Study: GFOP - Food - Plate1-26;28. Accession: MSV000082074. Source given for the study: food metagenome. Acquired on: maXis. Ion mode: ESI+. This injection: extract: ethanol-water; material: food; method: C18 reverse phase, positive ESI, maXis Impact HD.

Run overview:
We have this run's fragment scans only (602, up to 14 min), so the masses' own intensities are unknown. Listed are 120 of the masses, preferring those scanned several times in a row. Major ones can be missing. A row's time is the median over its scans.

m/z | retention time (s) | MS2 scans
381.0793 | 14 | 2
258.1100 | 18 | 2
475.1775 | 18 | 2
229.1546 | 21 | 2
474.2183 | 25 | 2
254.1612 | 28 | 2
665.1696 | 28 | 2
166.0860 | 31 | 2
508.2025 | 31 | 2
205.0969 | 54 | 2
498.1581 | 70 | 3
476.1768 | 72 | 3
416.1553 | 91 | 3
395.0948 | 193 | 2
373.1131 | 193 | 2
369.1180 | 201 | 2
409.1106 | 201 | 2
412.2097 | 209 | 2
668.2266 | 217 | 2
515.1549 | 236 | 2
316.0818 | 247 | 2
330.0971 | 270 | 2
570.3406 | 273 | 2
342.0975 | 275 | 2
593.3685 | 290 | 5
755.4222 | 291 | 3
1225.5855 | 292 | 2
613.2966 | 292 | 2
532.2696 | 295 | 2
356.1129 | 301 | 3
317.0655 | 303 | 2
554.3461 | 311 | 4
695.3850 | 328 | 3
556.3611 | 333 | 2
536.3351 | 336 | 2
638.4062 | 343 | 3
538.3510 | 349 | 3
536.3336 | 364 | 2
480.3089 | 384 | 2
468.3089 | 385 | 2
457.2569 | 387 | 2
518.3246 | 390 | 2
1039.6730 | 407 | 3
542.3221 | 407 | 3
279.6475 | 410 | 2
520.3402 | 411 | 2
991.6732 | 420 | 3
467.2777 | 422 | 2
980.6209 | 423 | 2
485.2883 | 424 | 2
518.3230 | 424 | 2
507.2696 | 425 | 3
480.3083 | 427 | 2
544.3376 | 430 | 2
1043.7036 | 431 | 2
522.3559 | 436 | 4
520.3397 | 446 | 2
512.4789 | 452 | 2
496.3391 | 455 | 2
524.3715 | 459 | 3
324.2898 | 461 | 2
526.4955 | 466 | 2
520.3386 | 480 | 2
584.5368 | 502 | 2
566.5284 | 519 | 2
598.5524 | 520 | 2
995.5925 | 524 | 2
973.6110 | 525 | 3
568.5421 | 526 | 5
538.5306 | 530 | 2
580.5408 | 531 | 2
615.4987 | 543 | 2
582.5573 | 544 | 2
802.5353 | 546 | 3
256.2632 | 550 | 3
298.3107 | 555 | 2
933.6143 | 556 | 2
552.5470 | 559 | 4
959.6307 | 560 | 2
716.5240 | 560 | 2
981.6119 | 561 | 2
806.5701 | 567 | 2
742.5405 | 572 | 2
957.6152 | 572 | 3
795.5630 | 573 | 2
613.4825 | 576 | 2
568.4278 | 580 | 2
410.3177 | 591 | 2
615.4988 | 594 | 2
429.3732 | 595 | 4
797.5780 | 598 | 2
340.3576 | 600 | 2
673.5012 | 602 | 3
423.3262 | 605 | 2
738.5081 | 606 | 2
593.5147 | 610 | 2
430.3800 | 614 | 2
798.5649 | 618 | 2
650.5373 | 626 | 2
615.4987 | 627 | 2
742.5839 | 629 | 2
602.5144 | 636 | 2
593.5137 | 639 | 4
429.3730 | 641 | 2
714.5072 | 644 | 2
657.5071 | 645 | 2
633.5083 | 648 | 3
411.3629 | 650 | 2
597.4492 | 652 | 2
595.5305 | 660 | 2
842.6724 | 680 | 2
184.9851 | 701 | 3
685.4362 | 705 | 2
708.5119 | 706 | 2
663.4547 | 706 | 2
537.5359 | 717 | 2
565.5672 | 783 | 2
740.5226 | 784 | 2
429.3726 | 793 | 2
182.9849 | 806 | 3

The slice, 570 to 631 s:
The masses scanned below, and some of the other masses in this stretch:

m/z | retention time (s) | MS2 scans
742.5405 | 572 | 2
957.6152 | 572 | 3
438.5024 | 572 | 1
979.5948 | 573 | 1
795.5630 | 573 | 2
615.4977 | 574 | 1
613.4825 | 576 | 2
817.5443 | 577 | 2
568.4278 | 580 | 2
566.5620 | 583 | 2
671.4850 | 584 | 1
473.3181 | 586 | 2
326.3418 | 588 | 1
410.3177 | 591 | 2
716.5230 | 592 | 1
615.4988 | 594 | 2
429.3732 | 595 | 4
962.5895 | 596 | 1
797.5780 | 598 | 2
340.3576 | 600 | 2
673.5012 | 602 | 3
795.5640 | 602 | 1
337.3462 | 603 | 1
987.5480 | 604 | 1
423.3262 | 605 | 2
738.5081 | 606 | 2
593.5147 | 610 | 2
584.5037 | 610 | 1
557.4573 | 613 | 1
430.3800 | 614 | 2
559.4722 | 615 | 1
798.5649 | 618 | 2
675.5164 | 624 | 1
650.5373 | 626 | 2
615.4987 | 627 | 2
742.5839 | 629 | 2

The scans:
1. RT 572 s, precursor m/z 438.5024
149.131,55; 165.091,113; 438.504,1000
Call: Best ion formula, uncertain: C30H64N+. This scan alone may not settle the call.

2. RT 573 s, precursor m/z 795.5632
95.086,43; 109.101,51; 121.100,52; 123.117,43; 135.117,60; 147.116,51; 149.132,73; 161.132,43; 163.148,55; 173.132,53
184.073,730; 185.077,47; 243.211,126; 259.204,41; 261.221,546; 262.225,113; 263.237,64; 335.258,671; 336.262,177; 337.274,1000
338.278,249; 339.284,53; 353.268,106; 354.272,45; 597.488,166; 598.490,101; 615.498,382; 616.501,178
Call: Best ion formula, uncertain: C44H80N2O8P+. Another ion of the same compound would help confirm this. Estimated probability 0.53.

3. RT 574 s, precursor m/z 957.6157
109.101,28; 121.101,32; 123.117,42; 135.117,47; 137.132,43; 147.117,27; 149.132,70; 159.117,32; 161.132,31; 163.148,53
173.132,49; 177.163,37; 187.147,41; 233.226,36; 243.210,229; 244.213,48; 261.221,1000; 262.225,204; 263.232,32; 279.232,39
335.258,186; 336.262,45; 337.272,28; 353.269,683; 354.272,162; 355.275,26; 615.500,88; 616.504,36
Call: By mass alone: 163.148 C12H19+, 149.132 C11H17+.

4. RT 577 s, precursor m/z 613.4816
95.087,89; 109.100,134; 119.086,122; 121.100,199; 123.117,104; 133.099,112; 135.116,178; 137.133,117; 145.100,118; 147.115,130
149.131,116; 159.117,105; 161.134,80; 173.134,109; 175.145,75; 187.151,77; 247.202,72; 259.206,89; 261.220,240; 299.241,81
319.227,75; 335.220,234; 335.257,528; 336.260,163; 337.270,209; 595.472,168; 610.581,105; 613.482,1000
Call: Composition C39H65O5+; not identified further. This scan alone may not settle the call.

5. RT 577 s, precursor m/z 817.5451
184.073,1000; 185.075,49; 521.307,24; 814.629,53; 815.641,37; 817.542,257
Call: Best ion formula, uncertain: C44H79N2NaO8P+. Another ion of the same compound would help confirm this. Estimated probability 0.62.

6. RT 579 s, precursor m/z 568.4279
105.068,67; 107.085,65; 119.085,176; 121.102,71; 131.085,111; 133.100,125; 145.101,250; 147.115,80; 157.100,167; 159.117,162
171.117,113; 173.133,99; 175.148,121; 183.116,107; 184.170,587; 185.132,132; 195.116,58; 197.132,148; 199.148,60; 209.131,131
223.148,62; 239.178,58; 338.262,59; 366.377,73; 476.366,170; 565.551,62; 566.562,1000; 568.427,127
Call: By mass alone: 171.117 C13H15+, 159.117 C12H15+, 145.101 C11H13+, 133.100 C10H13+, 119.085 C9H11+.

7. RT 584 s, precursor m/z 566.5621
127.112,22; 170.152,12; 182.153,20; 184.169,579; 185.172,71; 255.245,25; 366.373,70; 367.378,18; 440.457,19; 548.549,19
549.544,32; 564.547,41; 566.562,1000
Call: C35H72N3O2+; most likely C35H71N3O2 as [M+H]+. No structure assigned. Estimated probability 0.87. Likely class: Fatty Acyls.
Ranked candidates for C35H71N3O2 [M+H]+:
- CCCCCCCCCCCCCCCCCCCC(=O)NCCCCNCCCNC(=O)CCCCCCC (in silico), p=14%
- not listed, p=86%

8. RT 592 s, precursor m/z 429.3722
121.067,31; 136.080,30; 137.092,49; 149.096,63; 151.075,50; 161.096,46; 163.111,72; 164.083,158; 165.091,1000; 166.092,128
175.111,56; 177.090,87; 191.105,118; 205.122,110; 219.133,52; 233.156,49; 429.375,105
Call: Assigned product ions: 205.122 C13H17O2+, 177.090 C11H13O2+, 175.111 C12H15O+, 165.091 C10H13O2+, 163.111 C11H15O+, 149.096 C10H13O+. C29H49O2+; most likely C29H48O2 as [M+H]+. No structure assigned. Estimated probability 0.73. Likely class: Prenol lipids.

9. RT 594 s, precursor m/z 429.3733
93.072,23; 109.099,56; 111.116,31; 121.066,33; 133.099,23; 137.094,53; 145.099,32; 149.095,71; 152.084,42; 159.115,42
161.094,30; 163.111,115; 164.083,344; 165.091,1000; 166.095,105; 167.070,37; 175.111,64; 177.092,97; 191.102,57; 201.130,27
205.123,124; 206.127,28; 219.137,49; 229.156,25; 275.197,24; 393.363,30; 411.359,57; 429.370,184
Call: C29H49O2+; most likely C29H48O2 as [M+H]+. No structure assigned. This scan alone may not settle the call. Estimated probability 0.76.

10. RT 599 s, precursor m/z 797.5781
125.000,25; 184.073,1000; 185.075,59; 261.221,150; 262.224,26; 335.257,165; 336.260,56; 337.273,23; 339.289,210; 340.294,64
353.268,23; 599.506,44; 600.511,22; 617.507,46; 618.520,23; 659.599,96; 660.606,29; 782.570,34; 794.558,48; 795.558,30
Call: Best ion formula, uncertain: C44H82N2O8P+. Another ion of the same compound would help confirm this. Estimated probability 0.62.

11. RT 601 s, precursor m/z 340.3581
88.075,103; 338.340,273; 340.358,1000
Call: C22H46NO+; most likely C22H45NO as [M+H]+. No structure assigned.

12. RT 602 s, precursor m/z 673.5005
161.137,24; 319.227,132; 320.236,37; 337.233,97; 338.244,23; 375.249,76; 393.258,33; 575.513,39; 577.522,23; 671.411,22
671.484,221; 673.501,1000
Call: Best ion formula, uncertain: C39H70NaO7+. This scan alone may not settle the call. Estimated probability 0.77.

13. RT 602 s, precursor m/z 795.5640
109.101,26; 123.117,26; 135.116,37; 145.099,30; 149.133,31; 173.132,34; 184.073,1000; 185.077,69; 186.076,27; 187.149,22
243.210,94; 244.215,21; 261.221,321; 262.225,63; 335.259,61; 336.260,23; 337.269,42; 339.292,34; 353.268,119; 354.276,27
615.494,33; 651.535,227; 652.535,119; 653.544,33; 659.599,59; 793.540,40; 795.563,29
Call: Fragment formulas: 353.268 C21H37O4+, 337.269 C16H37N2O5+, 261.221 C18H29O+, 243.210 C18H27+, 184.073 C5H15NO4P+. C44H80N2O8P+; most likely C44H76NO8P as [M+NH4]+. No structure assigned. Estimated probability 0.76. Likely class: Glycerophospholipids.

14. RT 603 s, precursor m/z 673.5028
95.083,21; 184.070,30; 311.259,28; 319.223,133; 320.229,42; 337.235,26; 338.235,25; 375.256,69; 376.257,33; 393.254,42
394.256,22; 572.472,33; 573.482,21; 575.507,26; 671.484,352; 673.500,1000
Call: Best ion formula, uncertain: C39H70NaO7+. This scan alone may not settle the call.

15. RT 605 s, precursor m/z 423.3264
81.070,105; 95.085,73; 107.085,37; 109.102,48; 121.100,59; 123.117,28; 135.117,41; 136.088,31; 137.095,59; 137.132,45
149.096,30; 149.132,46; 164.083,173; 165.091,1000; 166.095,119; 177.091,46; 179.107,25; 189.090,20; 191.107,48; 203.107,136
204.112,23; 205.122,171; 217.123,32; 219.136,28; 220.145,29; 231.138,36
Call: Assigned product ions: 205.122 C13H17O2+, 203.107 C13H15O2+, 165.091 C10H13O2+. Best ion formula, uncertain: C29H43O2+. Estimated probability 0.69.
Ranked candidates:
- Vatiquinone, CC(C)=CCCC(C)=CCCC(C)=CCCC(C)(O)CCC1=C(C)C(=O)C(C)=C(C)C1=O as [M+H-H2O]+, p=7%
- CC(C=CC1C(C)CCCC1(C)C)=CC=CC1(C)CCc2c(C)c(O)c(C)c(C)c2O1 as [M+H]+, p=6%
- CC(C)=CCCC(C)=CCCC(C)=CC=CC1(C)CCc2c(C)c(O)c(C)c(C)c2O1 as [M+H]+ (in silico), p=4%
- not listed, p=83%

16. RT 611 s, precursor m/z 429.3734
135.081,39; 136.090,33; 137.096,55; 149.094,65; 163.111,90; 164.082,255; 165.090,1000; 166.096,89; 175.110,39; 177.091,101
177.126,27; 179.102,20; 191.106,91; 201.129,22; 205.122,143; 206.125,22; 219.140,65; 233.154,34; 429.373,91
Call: Fragment formulas: 205.122 C13H17O2+, 177.091 C11H13O2+, 165.090 C10H13O2+. C29H49O2+; most likely C29H48O2 as [M+H]+. No structure assigned. Estimated probability 0.74. Likely class: Prenol lipids.

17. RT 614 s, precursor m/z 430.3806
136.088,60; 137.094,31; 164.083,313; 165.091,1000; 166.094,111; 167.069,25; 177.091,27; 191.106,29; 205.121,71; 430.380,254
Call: Ranked ion formulas (unconfirmed): C25H53NO2P+, score 0.12.

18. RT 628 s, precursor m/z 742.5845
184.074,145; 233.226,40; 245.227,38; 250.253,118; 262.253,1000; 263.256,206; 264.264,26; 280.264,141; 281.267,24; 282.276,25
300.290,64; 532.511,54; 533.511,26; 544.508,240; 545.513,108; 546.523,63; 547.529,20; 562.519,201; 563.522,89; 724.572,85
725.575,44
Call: C42H80NO9+; most likely C42H79NO9 as [M+H]+. No structure assigned. Estimated probability 1.00.

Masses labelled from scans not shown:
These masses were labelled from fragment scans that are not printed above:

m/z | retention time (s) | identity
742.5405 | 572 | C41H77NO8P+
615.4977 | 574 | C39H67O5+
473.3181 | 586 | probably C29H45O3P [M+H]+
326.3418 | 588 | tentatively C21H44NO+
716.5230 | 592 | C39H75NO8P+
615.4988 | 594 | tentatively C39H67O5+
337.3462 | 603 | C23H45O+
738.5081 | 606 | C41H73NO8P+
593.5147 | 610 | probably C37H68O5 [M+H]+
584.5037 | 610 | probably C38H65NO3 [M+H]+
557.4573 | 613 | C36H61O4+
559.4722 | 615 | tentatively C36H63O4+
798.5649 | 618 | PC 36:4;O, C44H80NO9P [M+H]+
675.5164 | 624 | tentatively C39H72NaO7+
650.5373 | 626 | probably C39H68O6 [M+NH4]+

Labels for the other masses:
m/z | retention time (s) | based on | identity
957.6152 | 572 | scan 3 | no label
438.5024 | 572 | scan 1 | tentatively C30H64N+
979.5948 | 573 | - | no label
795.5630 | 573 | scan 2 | tentatively C44H80N2O8P+
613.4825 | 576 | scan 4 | probably C39H65O5+
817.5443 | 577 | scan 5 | tentatively C44H79N2NaO8P+
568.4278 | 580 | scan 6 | no label
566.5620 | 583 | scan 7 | probably C35H71N3O2 [M+H]+
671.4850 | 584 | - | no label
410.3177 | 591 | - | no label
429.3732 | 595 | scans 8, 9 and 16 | probably C29H48O2 [M+H]+
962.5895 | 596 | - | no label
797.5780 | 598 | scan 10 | tentatively C44H82N2O8P+
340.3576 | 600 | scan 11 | probably C22H45NO [M+H]+
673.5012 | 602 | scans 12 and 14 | tentatively C39H70NaO7+
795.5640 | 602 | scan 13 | probably C44H76NO8P [M+NH4]+
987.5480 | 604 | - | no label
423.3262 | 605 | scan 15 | tentatively C29H43O2+
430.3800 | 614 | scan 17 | no label
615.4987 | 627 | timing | probably [M+H-H2O]+ of the molecule that gives 650.5373 (C39H68O6)
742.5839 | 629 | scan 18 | probably C42H79NO9 [M+H]+

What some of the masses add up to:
- At 626 s, 2 masses probably come from one molecule, C39H68O6: 650.5373 [M+NH4]+ and 615.4987 [M+H-H2O]+.